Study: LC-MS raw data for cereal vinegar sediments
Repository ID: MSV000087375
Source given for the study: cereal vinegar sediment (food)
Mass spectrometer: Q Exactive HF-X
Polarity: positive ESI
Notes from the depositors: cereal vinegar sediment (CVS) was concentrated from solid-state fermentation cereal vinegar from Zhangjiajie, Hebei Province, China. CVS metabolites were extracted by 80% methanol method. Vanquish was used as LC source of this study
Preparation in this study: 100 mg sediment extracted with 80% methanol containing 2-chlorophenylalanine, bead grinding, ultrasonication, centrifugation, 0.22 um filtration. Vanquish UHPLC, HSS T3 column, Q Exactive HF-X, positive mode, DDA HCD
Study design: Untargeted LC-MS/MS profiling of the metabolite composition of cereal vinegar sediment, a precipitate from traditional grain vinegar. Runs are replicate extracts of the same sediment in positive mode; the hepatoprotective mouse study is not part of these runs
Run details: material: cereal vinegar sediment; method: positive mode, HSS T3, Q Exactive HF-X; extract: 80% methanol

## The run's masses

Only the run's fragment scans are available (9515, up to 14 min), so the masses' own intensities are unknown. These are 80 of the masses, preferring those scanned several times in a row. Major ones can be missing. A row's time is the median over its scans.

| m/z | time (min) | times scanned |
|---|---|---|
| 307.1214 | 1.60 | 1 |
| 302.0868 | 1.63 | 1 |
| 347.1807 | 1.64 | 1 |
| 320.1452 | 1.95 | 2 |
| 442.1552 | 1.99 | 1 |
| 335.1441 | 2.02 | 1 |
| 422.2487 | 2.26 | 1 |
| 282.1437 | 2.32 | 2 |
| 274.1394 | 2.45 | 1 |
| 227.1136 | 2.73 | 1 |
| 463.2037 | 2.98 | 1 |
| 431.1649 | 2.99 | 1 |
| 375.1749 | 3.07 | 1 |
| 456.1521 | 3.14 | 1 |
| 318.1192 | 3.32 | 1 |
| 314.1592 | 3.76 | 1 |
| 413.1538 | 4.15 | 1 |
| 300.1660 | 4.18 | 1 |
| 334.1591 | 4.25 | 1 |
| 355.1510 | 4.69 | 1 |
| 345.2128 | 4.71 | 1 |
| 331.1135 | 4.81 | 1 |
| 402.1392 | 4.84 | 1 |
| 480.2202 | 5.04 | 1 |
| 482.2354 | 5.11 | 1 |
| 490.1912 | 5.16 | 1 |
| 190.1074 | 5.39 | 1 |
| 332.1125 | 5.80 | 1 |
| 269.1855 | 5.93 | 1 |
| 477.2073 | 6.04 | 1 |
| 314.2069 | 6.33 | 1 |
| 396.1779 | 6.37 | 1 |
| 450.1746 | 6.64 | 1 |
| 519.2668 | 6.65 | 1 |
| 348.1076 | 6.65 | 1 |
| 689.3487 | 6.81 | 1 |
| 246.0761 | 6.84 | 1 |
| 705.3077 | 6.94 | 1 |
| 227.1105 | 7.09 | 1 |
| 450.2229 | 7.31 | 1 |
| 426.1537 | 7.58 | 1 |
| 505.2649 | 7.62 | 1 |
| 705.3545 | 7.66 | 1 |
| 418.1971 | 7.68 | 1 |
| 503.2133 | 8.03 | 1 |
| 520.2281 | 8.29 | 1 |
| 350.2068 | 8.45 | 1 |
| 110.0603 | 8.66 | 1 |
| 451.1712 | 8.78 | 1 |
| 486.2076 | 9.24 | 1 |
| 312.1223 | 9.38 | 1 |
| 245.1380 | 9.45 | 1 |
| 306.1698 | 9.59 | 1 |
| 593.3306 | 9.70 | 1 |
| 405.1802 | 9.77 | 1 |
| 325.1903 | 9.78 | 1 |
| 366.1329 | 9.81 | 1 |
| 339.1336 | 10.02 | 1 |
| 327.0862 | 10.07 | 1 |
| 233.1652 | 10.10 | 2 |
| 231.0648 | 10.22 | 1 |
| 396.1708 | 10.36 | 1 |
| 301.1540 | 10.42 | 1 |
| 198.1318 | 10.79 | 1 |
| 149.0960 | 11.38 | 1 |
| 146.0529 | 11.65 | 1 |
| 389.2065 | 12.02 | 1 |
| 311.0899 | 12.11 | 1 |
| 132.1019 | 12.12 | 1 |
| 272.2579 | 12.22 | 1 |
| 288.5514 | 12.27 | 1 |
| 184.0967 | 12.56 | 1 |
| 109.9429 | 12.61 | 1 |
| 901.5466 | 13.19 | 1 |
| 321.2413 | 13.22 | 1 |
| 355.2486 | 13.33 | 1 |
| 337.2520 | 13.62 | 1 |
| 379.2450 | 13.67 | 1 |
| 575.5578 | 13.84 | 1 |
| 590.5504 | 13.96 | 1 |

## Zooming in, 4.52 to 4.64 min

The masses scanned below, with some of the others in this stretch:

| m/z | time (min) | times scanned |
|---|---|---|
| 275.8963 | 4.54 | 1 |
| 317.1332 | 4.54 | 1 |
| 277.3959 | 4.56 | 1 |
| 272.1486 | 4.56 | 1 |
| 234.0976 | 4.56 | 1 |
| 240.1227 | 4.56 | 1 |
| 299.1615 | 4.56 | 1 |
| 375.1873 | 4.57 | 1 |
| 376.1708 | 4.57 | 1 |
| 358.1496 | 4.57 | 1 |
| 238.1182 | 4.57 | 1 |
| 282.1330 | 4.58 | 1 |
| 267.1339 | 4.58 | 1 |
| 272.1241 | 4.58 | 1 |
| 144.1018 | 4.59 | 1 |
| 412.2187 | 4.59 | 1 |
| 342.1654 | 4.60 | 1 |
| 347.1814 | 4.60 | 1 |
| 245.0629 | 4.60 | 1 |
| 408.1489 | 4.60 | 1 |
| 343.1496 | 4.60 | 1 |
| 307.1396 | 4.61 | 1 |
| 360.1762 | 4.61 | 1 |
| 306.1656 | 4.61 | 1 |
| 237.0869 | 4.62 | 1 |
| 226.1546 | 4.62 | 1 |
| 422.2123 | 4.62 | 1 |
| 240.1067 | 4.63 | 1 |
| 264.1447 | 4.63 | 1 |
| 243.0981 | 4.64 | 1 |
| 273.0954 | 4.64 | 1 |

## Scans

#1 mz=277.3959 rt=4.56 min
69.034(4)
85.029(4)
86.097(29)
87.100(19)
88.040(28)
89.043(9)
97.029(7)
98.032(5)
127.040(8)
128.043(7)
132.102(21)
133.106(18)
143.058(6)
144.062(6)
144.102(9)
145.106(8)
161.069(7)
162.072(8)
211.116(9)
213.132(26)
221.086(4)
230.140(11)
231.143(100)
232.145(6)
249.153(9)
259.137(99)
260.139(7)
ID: No confident formula. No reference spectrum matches.

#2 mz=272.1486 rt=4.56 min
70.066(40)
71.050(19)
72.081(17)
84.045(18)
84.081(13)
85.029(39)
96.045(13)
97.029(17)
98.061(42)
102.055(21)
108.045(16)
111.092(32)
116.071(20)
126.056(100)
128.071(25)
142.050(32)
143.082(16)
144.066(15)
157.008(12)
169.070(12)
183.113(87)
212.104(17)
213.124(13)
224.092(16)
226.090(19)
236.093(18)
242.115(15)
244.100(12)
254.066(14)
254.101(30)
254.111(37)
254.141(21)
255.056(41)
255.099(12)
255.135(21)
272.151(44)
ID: Small ions: 144.066 C6H10NO3+, 142.050 C6H8NO3+, 128.071 C6H10NO2+, 126.056 C6H8NO2+, 116.071 C5H10NO2+, 111.092 C6H11N2+, 108.045 C6H6NO+, 102.055 C4H8NO2+, 98.061 C5H8NO+, 97.029 C5H5O2+, 96.045 C5H6NO+, 85.029 C4H5O2+, 84.081 C5H10N+, 84.045 C4H6NO+, 72.081 C4H10N+, 71.050 C4H7O+, 70.066 C4H8N+. No confident formula. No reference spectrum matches.

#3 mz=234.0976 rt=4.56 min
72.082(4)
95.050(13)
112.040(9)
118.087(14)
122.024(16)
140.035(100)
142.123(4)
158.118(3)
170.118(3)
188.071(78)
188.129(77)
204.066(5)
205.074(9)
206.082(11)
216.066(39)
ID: Small ions: 118.087 C5H12NO2+, 112.040 C5H6NO2+, 95.050 C6H7O+. No confident formula. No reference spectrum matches.

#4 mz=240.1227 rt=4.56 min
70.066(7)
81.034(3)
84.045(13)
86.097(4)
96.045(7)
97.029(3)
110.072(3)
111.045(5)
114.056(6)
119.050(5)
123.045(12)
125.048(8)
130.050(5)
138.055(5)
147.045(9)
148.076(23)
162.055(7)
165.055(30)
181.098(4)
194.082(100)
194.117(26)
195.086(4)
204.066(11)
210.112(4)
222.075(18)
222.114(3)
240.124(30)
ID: Tentatively 3-(4-hydroxyphenyl)-2-(2-hydroxypropylamino)propanoic acid, CC(O)CNC(Cc1ccc(O)cc1)C(=O)O or a related isomer (C12H17NO4, [M+H]+). Likely class: Carboxylic acids and derivatives.
Candidates for C12H17NO4 [M+H]+, with the chance of each:
3-(4-hydroxyphenyl)-2-(2-hydroxypropylamino)propanoic acid, CC(O)CNC(Cc1ccc(O)cc1)C(=O)O 26%
CC(CO)NC(Cc1ccc(O)cc1)C(=O)O 21%
3-(4-hydroxyphenyl)-2-(3-hydroxypropylamino)propanoic acid, O=C(O)C(Cc1ccc(O)cc1)NCCCO 6%
other 47%
Peaks:
240.124 precursor
194.082 C10H12NO3+ (C2H6O lost)
165.055 C9H9O3+ (C3H9NO lost)
162.055 C9H8NO2+
148.076 C9H10NO+ (C3H8O3 lost)
147.045 C9H7O2+
138.055 C7H8NO2+ (C5H10O2 lost)
130.050 C5H8NO3+ (C7H10O lost)
123.045 C7H7O2+ (C5H11NO2 lost)
119.050 C8H7O+ (C4H11NO3 lost)
114.056 C5H8NO2+ (C7H10O2 lost)
111.045 C6H7O2+ (C6H11NO2 lost)
96.045 C5H6NO+ (C7H12O3 lost)
84.045 C4H6NO+ (C8H12O3 lost)
70.066 C4H8N+ (C8H10O4 lost)

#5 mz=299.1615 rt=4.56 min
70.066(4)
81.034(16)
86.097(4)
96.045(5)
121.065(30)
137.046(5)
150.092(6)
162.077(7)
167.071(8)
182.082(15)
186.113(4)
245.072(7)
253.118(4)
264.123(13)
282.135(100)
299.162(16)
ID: Ion formula C14H23N2O5+; adduct and structure open.
Peaks:
299.162 precursor
282.135 C14H20NO5+ (NH3 lost)
264.123 C14H18NO4+ (H2O + NH3 lost)
182.082 C9H12NO3+ (C5H11NO2 lost)
167.071 C9H11O3+ (C5H12N2O2 lost)
162.077 C6H12NO4+ (C8H11NO lost)
150.092 C9H12NO+ (C5H11NO4 lost)
121.065 C8H9O+ (C6H14N2O4 lost)
96.045 C5H6NO+
81.034 C5H5O+

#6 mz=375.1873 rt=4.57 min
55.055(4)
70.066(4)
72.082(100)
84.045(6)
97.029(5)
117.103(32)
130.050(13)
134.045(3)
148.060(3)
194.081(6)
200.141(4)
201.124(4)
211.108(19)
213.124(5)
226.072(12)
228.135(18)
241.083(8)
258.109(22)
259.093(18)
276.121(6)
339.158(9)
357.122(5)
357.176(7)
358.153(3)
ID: Tentatively Val-Gln-Glu, CC(C)C(N)C(=O)NC(CCC(N)=O)C(=O)NC(CCC(=O)O)C(=O)O or a related isomer (C15H26N4O7, [M+H]+).
Peaks:
276.121 C10H18N3O6+ (C5H9NO lost)
259.093 C10H15N2O6+ (C5H12N2O lost)
258.109 C10H16N3O5+ (C5H11NO2 lost)
241.083 C10H13N2O5+ (C5H14N2O2 lost)
228.135 C10H18N3O3+ (C5H9NO4 lost)
226.072 C10H12NO5+ (C5H15N3O2 lost)
213.124 C10H17N2O3+ (C5H10N2O4 lost)
211.108 C10H15N2O3+ (C5H12N2O4 lost)
201.124 C9H17N2O3+ (C6H10N2O4 lost)
194.081 C10H12NO3+ (C5H15N3O4 lost)
130.050 C5H8NO3+
117.103 C5H13N2O+
97.029 C5H5O2+
84.045 C4H6NO+
72.082 C4H10N+
70.066 C4H8N+

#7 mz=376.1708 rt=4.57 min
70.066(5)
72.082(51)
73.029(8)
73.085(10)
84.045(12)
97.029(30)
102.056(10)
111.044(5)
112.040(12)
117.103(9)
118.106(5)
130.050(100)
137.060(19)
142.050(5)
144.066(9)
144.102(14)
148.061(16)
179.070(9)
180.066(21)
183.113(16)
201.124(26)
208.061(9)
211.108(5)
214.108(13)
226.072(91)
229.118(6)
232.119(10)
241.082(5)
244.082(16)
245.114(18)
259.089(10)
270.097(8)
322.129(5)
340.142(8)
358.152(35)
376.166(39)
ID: C15H26N3O8+; most likely C15H25N3O8 as [M+H]+. No structure assigned.
Peaks:
245.114 C10H17N2O5+ (C5H9NO3 lost)
244.082 C10H14NO6+ (C5H12N2O2 lost)
241.082 C10H13N2O5+ (C5H13NO3 lost)
232.119 C10H18NO5+ (C5H8N2O3 lost)
226.072 C10H12NO5+ (C5H14N2O3 lost)
214.108 C10H16NO4+ (C5H10N2O4 lost)
211.108 C10H15N2O3+ (C5H11NO5 lost)
201.124 C9H17N2O3+ (C6H9NO5 lost)
183.113 C9H15N2O2+ (C6H11NO6 lost)
180.066 C9H10NO3+ (C6H16N2O5 lost)
148.061 C5H10NO4+
144.102 C7H14NO2+
144.066 C6H10NO3+
142.050 C6H8NO3+
137.060 C8H9O2+
130.050 C5H8NO3+
117.103 C5H13N2O+
112.040 C5H6NO2+
111.044 C6H7O2+
102.056 C4H8NO2+
97.029 C5H5O2+
84.045 C4H6NO+
73.029 C3H5O2+
72.082 C4H10N+
70.066 C4H8N+

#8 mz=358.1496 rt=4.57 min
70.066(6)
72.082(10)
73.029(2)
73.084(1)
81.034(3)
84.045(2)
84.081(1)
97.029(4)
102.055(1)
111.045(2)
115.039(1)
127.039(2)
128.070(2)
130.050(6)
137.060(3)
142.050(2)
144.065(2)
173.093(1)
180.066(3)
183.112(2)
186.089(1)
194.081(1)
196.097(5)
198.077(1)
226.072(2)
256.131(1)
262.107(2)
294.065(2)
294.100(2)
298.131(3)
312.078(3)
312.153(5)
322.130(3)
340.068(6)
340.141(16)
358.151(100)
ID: Best ion formula, uncertain: C16H24NO8+.
Peaks:
358.151 precursor
340.141 C16H22NO7+ (H2O lost)
322.130 C16H20NO6+ (2 H2O lost)
226.072 C10H12NO5+ (C6H12O3 lost)
198.077 C9H12NO4+ (C7H12O4 lost)
180.066 C9H10NO3+ (C7H14O5 lost)
144.065 C6H10NO3+
142.050 C6H8NO3+
137.060 C8H9O2+
130.050 C5H8NO3+
128.070 C6H10NO2+
127.039 C6H7O3+
115.039 C5H7O3+
111.045 C6H7O2+
102.055 C4H8NO2+
97.029 C5H5O2+
84.081 C5H10N+
84.045 C4H6NO+
81.034 C5H5O+
73.029 C3H5O2+
72.082 C4H10N+
70.066 C4H8N+

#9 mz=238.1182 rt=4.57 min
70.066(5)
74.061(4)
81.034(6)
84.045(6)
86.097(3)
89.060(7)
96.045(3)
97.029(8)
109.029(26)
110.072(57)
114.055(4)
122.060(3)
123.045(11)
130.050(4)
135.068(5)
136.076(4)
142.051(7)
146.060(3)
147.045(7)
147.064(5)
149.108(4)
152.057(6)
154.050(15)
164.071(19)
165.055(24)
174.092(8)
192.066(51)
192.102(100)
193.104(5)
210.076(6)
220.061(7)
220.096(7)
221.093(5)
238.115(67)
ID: Small ions: 154.050 C7H8NO3+, 142.051 C6H8NO3+, 123.045 C7H7O2+, 110.072 C5H8N3+, 109.029 C6H5O2+, 97.029 C5H5O2+, 89.060 C4H9O2+, 84.045 C4H6NO+, 81.034 C5H5O+, 70.066 C4H8N+. No confident formula. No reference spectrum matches.

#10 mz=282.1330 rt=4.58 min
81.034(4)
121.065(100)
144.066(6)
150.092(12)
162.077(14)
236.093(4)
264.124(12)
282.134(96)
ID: Ion formula C14H20NO5+; adduct and structure open.
Peaks:
282.134 precursor
264.124 C14H18NO4+ (H2O lost)
162.077 C6H12NO4+ (C8H8O lost)
150.092 C9H12NO+ (C5H8O4 lost)
144.066 C6H10NO3+ (C8H10O2 lost)
121.065 C8H9O+ (C6H11NO4 lost)
81.034 C5H5O+

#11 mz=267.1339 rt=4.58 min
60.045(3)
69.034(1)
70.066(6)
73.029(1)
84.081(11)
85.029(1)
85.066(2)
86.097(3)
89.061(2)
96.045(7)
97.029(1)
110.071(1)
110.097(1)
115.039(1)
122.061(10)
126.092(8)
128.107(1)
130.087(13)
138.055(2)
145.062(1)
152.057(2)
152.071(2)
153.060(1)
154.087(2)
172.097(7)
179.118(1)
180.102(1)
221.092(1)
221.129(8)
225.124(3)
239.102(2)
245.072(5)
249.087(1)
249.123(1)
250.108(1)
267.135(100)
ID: Ion formula C13H19N2O4+; adduct and structure open. Likely class: Carboxylic acids and derivatives.
Peaks:
267.135 precursor
250.108 C13H16NO4+ (NH3 lost)
225.124 C11H17N2O3+ (C2H2O lost)
221.129 C12H17N2O2+ (CH2O2 lost)
180.102 C10H14NO2+ (C3H5NO2 lost)
179.118 C10H15N2O+ (C3H4O3 lost)
172.097 C8H14NO3+ (C5H5NO lost)
154.087 C8H12NO2+ (C5H7NO2 lost)
152.071 C8H10NO2+ (C5H9NO2 lost)
145.062 C5H9N2O3+ (C8H10O lost)
138.055 C7H8NO2+ (C6H11NO2 lost)
130.087 C6H12NO2+ (C7H7NO2 lost)
128.107 C7H14NO+ (C6H5NO3 lost)
126.092 C7H12NO+ (C6H7NO3 lost)
122.061 C7H8NO+ (C6H11NO3 lost)
115.039 C5H7O3+ (C8H12N2O lost)
110.097 C7H12N+ (C6H7NO4 lost)
97.029 C5H5O2+ (C8H14N2O2 lost)
96.045 C5H6NO+ (C8H13NO3 lost)
89.061 C4H9O2+ (C9H10N2O2 lost)
86.097 C5H12N+ (C8H7NO4 lost)
85.066 C5H9O+ (C8H10N2O3 lost)
85.029 C4H5O2+ (C9H14N2O2 lost)
84.081 C5H10N+ (C8H9NO4 lost)
73.029 C3H5O2+ (C10H14N2O2 lost)
70.066 C4H8N+ (C9H11NO4 lost)
69.034 C4H5O+ (C9H14N2O3 lost)
60.045 C2H6NO+

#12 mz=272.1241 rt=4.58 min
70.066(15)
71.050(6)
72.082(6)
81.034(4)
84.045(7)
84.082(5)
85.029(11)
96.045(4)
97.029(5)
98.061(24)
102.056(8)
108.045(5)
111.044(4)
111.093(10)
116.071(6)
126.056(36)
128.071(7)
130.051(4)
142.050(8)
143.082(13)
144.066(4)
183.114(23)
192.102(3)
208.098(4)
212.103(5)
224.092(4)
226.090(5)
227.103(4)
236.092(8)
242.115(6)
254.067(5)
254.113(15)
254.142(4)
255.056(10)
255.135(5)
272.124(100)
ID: Best ion formula, uncertain: C11H18N3O5+. Likely class: Carboxylic acids and derivatives.
Peaks:
272.124 precursor
242.115 C10H16N3O4+ (CH2O lost)
227.103 C10H15N2O4+ (CH3NO lost)
183.114 C9H15N2O2+ (C2H3NO3 lost)
144.066 C6H10NO3+ (C5H8N2O2 lost)
143.082 C6H11N2O2+ (C5H7NO3 lost)
142.050 C6H8NO3+ (C5H10N2O2 lost)
130.051 C5H8NO3+ (C6H10N2O2 lost)
128.071 C6H10NO2+ (C5H8N2O3 lost)
126.056 C6H8NO2+ (C5H10N2O3 lost)
116.071 C5H10NO2+ (C6H8N2O3 lost)
111.093 C6H11N2+ (C5H7NO5 lost)
111.044 C6H7O2+ (C5H11N3O3 lost)
108.045 C6H6NO+ (C5H12N2O4 lost)
102.056 C4H8NO2+ (C7H10N2O3 lost)
98.061 C5H8NO+ (C6H10N2O4 lost)
97.029 C5H5O2+ (C6H13N3O3 lost)
96.045 C5H6NO+ (C6H12N2O4 lost)
85.029 C4H5O2+ (C7H13N3O3 lost)
84.082 C5H10N+ (C6H8N2O5 lost)
84.045 C4H6NO+ (C7H12N2O4 lost)
81.034 C5H5O+ (C6H13N3O4 lost)
72.082 C4H10N+
71.050 C4H7O+
70.066 C4H8N+

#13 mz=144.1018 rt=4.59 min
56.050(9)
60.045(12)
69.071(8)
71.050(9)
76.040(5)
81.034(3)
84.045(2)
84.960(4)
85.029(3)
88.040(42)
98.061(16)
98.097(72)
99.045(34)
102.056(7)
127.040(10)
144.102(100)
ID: Ion formula C7H14NO2+; adduct and structure open. Likely class: Carboxylic acids and derivatives.
Peaks:
144.102 precursor
102.056 C4H8NO2+ (C3H6 lost)
99.045 C5H7O2+ (C2H7N lost)
98.097 C6H12N+ (CH2O2 lost)
98.061 C5H8NO+ (C2H6O lost)
88.040 C3H6NO2+ (C4H8 lost)
76.040 C2H6NO2+ (C5H8 lost)
71.050 C4H7O+ (C3H7NO lost)
69.071 C5H9+ (C2H5NO2 lost)
60.045 C2H6NO+ (C5H8O lost)
56.050 C3H6N+ (C4H8O2 lost)

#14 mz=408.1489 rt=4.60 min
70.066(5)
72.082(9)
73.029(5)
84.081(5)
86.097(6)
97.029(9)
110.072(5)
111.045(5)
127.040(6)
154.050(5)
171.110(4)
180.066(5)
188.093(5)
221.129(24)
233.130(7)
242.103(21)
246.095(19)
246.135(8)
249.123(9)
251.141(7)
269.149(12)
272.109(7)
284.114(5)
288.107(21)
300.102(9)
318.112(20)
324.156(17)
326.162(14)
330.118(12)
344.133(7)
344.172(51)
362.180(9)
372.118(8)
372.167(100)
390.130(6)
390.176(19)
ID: Small ions: 127.040 C6H7O3+, 97.029 C5H5O2+, 86.097 C5H12N+, 72.082 C4H10N+, 70.066 C4H8N+. No confident formula. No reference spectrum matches.

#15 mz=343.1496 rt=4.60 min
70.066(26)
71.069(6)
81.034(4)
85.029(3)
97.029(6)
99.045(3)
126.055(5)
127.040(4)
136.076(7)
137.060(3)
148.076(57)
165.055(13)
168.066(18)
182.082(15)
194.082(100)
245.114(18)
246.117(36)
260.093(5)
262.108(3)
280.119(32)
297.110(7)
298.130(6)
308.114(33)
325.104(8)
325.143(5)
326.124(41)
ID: Ion formula C15H23N2O7+; adduct and structure open. Likely class: Carboxylic acids and derivatives.
Peaks:
326.124 C15H20NO7+ (NH3 lost)
308.114 C15H18NO6+ (H2O + NH3 lost)
298.130 C14H20NO6+ (CH3NO lost)
297.110 C13H17N2O6+ (C2H6O lost)
280.119 C14H18NO5+ (CH5NO2 lost)
260.093 C14H14NO4+
245.114 C10H17N2O5+ (C5H6O2 lost)
194.082 C10H12NO3+ (C5H11NO4 lost)
182.082 C9H12NO3+ (C6H11NO4 lost)
168.066 C8H10NO3+ (C7H13NO4 lost)
165.055 C9H9O3+ (C6H14N2O4 lost)
148.076 C9H10NO+ (C6H13NO6 lost)
136.076 C8H10NO+
127.040 C6H7O3+
126.055 C6H8NO2+
97.029 C5H5O2+
70.066 C4H8N+

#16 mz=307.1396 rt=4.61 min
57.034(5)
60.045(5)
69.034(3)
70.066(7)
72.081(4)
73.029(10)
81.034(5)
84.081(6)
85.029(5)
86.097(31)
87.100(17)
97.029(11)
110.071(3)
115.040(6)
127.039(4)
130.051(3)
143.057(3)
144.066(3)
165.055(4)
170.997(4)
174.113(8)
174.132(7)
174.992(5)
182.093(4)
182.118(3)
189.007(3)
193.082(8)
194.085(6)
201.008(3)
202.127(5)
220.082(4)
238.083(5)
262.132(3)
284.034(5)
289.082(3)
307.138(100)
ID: Small ions: 174.113 C8H16NO3+, 144.066 C6H10NO3+, 130.051 C5H8NO3+, 127.039 C6H7O3+, 115.040 C5H7O3+, 110.071 C5H8N3+, 97.029 C5H5O2+, 86.097 C5H12N+, 85.029 C4H5O2+, 84.081 C5H10N+, 81.034 C5H5O+, 73.029 C3H5O2+, 72.081 C4H10N+, 70.066 C4H8N+, 69.034 C4H5O+, 60.045 C2H6NO+, 57.034 C3H5O+. No confident formula. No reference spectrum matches.

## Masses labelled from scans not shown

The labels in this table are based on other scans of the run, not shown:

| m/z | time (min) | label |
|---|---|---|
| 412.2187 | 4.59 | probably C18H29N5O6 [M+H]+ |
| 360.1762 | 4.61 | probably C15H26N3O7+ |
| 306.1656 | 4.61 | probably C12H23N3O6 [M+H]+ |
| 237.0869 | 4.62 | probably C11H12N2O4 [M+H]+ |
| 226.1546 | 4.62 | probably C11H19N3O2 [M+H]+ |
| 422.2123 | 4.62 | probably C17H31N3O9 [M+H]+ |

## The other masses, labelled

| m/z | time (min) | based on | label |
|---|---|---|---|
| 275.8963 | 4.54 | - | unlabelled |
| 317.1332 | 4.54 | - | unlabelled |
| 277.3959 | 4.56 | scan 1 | unlabelled |
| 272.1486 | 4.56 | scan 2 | unlabelled |
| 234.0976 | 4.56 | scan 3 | unlabelled |
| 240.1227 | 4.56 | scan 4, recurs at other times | tentatively 3-(4-hydroxyphenyl)-2-(2-hydroxypropylamino)propanoic acid or an isomer, C12H17NO4 [M+H]+ (perhaps background, or a peak's tail) |
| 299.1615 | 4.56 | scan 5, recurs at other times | C14H23N2O5+ (perhaps background, or a peak's tail) |
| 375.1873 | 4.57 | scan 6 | tentatively Val-Gln-Glu or an isomer, C15H26N4O7 [M+H]+ |
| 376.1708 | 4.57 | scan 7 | probably C15H25N3O8 [M+H]+ |
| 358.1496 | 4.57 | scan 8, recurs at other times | tentatively C16H24NO8+ (perhaps background, or a peak's tail) |
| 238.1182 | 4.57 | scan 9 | unlabelled |
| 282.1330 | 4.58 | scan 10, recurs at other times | C14H20NO5+ (perhaps background, or a peak's tail) |
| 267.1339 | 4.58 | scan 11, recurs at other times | C13H19N2O4+ (perhaps background, or a peak's tail) |
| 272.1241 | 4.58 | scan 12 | tentatively C11H18N3O5+ |
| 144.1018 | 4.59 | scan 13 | C7H14NO2+ |
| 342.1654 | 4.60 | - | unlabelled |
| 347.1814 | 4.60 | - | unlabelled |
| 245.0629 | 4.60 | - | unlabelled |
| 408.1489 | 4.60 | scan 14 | unlabelled |
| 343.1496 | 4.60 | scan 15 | C15H23N2O7+ |
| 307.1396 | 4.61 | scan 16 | unlabelled |
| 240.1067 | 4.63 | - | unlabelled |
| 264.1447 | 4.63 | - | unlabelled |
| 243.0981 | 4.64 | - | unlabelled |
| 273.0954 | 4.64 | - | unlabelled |